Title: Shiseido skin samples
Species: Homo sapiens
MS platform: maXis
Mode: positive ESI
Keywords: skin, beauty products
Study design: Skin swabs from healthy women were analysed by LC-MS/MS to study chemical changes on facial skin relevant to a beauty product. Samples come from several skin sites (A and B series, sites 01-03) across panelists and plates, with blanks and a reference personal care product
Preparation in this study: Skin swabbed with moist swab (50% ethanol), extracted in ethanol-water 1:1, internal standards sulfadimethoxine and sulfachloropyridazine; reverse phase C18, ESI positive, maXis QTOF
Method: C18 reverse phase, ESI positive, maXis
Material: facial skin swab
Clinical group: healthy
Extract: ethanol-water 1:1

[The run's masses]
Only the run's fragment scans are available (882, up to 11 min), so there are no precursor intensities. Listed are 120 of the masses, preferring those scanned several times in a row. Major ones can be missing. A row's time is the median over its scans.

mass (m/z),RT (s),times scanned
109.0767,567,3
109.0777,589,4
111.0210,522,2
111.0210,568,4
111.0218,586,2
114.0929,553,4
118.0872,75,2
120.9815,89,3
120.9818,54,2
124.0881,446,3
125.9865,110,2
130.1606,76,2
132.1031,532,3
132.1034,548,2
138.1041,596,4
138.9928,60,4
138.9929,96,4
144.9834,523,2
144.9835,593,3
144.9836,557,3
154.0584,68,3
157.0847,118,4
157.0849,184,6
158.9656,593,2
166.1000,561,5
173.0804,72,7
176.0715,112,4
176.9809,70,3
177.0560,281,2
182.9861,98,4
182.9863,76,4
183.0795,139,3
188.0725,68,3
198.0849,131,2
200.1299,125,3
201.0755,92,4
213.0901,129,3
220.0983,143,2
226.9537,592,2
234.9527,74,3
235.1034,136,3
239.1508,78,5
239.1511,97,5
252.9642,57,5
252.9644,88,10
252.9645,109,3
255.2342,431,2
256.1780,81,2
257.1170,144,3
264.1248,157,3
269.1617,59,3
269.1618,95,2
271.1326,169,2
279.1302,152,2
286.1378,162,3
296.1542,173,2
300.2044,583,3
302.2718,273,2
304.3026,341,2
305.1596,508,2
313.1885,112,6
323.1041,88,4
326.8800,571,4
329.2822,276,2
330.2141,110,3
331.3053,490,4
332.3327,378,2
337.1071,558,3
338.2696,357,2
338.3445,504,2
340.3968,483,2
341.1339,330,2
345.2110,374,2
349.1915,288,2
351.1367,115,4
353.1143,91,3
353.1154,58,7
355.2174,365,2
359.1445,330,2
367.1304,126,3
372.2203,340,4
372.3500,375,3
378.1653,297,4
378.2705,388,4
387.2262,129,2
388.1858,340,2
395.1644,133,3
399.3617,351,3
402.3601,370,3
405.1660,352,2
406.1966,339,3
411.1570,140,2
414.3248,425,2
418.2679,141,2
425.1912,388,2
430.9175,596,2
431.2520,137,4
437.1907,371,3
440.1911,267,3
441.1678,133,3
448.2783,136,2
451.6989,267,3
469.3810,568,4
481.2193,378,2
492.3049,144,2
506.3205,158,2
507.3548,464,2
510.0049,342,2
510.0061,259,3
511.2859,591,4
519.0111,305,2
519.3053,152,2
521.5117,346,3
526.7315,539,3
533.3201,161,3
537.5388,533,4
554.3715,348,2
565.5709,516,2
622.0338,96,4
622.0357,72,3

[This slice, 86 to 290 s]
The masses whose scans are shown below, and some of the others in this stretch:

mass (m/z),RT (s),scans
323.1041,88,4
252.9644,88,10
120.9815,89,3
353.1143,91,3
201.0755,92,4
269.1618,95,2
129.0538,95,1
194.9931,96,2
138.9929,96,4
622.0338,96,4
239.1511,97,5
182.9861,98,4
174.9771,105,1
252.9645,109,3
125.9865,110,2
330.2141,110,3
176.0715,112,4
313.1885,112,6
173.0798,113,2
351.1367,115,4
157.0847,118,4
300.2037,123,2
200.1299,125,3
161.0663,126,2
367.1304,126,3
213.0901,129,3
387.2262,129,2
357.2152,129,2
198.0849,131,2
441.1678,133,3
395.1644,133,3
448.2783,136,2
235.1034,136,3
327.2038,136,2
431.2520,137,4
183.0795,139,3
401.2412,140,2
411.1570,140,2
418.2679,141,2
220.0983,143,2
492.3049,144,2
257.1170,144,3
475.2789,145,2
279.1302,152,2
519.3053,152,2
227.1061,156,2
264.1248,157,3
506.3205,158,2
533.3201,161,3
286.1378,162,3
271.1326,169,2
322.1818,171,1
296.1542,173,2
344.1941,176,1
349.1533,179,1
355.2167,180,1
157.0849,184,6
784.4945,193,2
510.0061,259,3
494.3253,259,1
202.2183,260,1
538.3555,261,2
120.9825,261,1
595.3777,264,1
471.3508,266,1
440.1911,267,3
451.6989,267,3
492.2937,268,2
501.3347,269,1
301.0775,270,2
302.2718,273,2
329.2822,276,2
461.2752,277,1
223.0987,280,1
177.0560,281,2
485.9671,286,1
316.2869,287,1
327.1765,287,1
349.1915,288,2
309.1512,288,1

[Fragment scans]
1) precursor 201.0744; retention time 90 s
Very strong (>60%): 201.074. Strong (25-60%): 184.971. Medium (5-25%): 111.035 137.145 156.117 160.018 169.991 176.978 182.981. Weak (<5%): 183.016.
Likely inorganic or metal-containing ion. This scan alone may not settle the call. (p = 0.78)

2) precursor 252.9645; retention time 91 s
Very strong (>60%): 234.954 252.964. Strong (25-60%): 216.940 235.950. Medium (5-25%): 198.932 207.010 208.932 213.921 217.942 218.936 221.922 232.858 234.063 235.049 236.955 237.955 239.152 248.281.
Likely inorganic or metal-containing ion. (p = 0.80)

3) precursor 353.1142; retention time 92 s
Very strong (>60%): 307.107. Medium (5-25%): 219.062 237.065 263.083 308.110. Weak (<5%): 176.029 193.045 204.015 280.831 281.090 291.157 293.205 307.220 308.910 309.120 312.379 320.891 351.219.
Best ion formula, uncertain: C19H17N2O5+. This scan alone may not settle the call. (p = 0.68).
Assigned peaks: m/z 307.107 C18H15N2O3+ (loss of CH2O2); m/z 263.083 C16H11N2O2+ (loss of C3H6O3); m/z 237.065 C14H9N2O2+

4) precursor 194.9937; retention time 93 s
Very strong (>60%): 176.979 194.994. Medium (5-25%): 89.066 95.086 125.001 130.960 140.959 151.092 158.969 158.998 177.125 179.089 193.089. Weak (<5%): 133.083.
Likely inorganic or metal-containing ion. This scan alone may not settle the call. (p = 0.75)

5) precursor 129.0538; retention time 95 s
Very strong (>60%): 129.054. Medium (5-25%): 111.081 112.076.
Best ion formula, uncertain: C6H9O3+. This scan alone may not settle the call.

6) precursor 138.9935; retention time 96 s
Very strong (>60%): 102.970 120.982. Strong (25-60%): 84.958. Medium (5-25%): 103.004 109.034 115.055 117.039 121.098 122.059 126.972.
Probably not a sample metabolite as such: calcium adduct ion, CaCH7O5+. (p = 0.86)

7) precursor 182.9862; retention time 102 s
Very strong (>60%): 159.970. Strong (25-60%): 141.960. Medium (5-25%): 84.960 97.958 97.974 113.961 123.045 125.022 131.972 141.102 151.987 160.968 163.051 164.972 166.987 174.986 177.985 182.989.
Likely inorganic or metal-containing ion. (p = 0.80)

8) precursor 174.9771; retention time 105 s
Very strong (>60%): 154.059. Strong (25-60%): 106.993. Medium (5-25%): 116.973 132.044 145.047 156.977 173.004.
Likely inorganic or metal-containing ion. This scan alone may not settle the call. (p = 0.71)

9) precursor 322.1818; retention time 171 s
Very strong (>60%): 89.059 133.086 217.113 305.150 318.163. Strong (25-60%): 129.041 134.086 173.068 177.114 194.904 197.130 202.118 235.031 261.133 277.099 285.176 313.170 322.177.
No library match. No confident formula. Fragments with one fitting formula: 89.059 C4H9O2+.

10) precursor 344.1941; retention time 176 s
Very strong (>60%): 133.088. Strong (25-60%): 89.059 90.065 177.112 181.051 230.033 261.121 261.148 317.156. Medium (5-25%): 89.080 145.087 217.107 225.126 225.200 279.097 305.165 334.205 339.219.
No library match. No confident formula. Fragments with one fitting formula: 89.059 C4H9O2+.

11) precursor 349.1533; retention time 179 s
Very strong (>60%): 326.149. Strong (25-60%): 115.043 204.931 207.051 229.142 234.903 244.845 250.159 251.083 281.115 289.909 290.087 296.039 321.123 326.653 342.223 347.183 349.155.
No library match. No confident formula. Mass differences fit C2H4 to 321.123.

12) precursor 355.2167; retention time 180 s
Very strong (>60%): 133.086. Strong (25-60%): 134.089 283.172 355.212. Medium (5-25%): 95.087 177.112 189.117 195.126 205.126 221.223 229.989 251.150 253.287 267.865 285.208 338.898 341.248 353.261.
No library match. No confident formula. Fragments with one fitting formula: 95.087 C7H11+.

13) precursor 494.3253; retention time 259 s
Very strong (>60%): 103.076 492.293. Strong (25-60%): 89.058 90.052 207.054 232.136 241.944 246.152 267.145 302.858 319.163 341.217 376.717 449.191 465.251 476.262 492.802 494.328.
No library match. No confident formula. Fragments with one fitting formula: 89.058 C4H9O2+.

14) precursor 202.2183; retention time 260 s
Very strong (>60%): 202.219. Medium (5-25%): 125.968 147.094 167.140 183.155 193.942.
Best ion formula, uncertain: C12H28NO+. This scan alone may not settle the call.

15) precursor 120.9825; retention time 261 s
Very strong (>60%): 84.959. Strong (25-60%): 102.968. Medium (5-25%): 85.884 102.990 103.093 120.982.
Likely inorganic or metal-containing ion. This scan alone may not settle the call. (p = 0.63)

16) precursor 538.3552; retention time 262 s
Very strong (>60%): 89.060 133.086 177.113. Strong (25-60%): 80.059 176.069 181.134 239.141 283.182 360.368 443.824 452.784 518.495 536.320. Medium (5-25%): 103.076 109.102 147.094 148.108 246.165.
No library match. No confident formula. Fragments with one fitting formula: 109.102 C8H13+, 89.060 C4H9O2+.

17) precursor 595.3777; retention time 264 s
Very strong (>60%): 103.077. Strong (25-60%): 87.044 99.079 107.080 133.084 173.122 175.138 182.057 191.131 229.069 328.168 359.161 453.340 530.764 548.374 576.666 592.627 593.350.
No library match. No confident formula. Fragments with one fitting formula: 103.077 C5H11O2+, 87.044 C4H7O2+.

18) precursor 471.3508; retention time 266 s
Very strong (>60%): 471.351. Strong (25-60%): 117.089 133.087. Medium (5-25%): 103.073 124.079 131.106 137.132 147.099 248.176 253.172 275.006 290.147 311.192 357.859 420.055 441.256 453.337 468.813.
Best ion formula, uncertain: C30H47O4+. This scan alone may not settle the call.

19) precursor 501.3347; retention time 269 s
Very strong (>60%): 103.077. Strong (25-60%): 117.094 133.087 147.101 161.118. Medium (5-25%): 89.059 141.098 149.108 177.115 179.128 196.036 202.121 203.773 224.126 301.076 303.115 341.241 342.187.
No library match. No confident formula. Fragments with one fitting formula: 103.077 C5H11O2+, 89.059 C4H9O2+.

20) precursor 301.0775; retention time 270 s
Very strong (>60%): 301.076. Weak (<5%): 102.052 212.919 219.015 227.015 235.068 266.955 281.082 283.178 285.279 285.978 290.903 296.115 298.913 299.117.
Best ion formula, uncertain: C18H15NaOP+. This ion alone may not settle the call.

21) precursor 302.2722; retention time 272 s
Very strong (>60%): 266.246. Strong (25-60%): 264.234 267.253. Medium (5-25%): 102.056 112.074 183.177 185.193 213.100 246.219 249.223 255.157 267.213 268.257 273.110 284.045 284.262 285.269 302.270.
Best ion formula, uncertain: C17H36NO3+. This scan alone may not settle the call.

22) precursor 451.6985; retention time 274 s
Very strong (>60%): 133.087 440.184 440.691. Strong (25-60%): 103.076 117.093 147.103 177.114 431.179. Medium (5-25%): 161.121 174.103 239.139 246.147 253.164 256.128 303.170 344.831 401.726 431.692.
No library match. No confident formula. Mass differences fit HF to 431.692. Fragments with one fitting formula: 117.093 C6H13O2+.

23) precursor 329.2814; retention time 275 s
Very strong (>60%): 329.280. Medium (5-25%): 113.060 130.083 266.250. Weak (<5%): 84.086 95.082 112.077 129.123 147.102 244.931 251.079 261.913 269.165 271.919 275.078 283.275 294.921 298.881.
Best ion formula, uncertain: C18H37N2O3+. This scan alone may not settle the call.

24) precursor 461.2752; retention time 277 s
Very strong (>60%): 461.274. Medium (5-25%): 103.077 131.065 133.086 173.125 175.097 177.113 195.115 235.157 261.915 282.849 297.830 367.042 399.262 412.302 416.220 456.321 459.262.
Best ion formula, uncertain: C21H42NaO9+. This ion alone may not settle the call.

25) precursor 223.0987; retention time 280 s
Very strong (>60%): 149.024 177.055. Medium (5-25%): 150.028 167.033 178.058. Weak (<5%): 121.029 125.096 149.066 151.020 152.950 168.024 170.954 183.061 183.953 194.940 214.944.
Likely Diethyl phthalate, CCOC(=O)c1ccccc1C(=O)OCC (C12H14O4, [M+H]+). This scan alone may not settle the call. (p = 0.75).
Assigned peaks: m/z 177.055 C10H9O3+ (loss of C2H6O); m/z 167.033 C8H7O4+ (loss of C4H8); m/z 149.024 C8H5O3+ (loss of C4H10O)
Ranked candidates for C12H14O4 [M+H]+: 75% Diethyl phthalate, CCOC(=O)c1ccccc1C(=O)OCC; 25% none of these

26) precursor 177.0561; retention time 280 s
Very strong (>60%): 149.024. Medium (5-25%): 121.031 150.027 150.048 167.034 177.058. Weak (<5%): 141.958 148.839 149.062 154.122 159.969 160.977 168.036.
The ion is C10H9O3+. This scan alone may not settle the call. (p = 0.97).
Assigned peaks: m/z 149.024 C8H5O3+ (loss of C2H4)
Ranked candidates for C10H10O4 [M+H-H2O]+: 32% Monoethyl phthalate, CCOC(=O)c1ccccc1C(=O)O; 68% none of these

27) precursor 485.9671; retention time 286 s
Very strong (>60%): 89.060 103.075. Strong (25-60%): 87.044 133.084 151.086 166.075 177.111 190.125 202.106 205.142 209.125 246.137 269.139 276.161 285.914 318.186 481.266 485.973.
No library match. No confident formula. Fragments with one fitting formula: 89.060 C4H9O2+, 87.044 C4H7O2+.

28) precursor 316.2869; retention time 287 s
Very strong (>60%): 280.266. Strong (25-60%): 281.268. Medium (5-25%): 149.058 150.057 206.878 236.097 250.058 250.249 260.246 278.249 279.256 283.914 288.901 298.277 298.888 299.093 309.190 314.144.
Best ion formula, uncertain: C18H38NO3+.

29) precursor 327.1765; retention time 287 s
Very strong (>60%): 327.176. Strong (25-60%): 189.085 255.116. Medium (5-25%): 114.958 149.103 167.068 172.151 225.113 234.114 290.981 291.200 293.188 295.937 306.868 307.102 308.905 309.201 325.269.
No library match. No confident formula. Mass differences fit H2S to 293.188, HCl to 291.200.

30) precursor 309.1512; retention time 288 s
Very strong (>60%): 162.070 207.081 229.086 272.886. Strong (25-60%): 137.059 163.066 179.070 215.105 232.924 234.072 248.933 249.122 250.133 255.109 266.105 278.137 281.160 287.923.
Best ion formula, uncertain: C20H21O3+. This scan alone may not settle the call.

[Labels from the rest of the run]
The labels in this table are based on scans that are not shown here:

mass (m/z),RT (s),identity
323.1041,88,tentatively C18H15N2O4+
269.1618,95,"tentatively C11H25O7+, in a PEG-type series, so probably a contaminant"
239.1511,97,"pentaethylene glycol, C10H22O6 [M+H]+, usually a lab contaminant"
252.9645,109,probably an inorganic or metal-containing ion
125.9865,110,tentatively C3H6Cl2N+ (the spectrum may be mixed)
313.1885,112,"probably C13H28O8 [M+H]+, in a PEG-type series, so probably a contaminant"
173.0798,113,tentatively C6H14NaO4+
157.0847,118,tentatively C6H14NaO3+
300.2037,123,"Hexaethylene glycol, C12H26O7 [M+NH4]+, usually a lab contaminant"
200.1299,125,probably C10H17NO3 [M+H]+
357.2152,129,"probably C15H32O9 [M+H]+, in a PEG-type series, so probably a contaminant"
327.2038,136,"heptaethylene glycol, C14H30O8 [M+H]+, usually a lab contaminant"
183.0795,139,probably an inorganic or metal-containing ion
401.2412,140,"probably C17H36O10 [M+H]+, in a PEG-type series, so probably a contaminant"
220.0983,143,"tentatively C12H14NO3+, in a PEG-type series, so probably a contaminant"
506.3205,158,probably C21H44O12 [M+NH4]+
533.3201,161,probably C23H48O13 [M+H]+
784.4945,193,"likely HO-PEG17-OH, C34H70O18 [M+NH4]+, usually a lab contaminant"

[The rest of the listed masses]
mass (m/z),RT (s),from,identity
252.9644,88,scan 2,probably an inorganic or metal-containing ion
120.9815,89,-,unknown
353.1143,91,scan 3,tentatively C19H17N2O5+
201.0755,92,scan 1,probably an inorganic or metal-containing ion
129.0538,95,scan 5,tentatively C6H9O3+
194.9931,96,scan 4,probably an inorganic or metal-containing ion
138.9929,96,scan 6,probably a calcium adduct ion
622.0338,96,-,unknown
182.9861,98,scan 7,probably an inorganic or metal-containing ion
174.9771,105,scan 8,probably an inorganic or metal-containing ion
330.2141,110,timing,"probably [M+NH4]+ of the molecule that gives 313.1885 (C13H28O8), in a PEG-type series, so probably a contaminant"
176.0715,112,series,"probably an ethoxylated polymer, in a series 44.026 Da apart in neutral mass"
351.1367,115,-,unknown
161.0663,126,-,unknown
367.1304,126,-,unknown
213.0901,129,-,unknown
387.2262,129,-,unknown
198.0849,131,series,"probably an ethoxylated polymer, in a series 44.026 Da apart in neutral mass"
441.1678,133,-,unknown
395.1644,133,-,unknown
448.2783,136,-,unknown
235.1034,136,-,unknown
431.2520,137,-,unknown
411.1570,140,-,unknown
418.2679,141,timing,"probably [M+NH4]+ of the molecule that gives 401.2412 (C17H36O10), in a PEG-type series, so probably a contaminant"
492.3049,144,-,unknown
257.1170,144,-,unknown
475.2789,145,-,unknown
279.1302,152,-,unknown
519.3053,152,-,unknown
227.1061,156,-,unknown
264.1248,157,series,"probably an ethoxylated polymer, in a series 44.026 Da apart in neutral mass"
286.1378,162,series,"probably an ethoxylated polymer, in a series 44.026 Da apart in neutral mass"
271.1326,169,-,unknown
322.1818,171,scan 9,unknown
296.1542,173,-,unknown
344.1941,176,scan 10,unknown
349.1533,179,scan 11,unknown
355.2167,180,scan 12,unknown
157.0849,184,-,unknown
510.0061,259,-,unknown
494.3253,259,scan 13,unknown
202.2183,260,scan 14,tentatively C12H28NO+
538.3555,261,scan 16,unknown
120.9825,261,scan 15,probably an inorganic or metal-containing ion
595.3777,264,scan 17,unknown
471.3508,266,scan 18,tentatively C30H47O4+
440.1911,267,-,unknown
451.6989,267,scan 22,unknown
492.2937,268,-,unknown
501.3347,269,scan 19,unknown
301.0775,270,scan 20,tentatively C18H15NaOP+
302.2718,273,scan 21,tentatively C17H36NO3+
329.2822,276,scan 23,tentatively C18H37N2O3+
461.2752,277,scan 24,tentatively C21H42NaO9+
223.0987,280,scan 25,"likely Diethyl phthalate, C12H14O4 [M+H]+, usually a lab contaminant"
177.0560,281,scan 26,probably C10H9O3+
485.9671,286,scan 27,unknown
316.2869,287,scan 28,tentatively C18H38NO3+
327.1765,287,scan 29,unknown
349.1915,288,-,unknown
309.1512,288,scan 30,tentatively C20H21O3+

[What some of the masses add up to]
- At 112 s, 2 masses probably come from one molecule, C13H28O8, in a PEG-type series, so probably a contaminant: 313.1885 [M+H]+ and 330.2141 [M+NH4]+.
- At 140 s, 2 masses probably come from one molecule, C17H36O10, in a PEG-type series, so probably a contaminant: 401.2412 [M+H]+ and 418.2679 [M+NH4]+.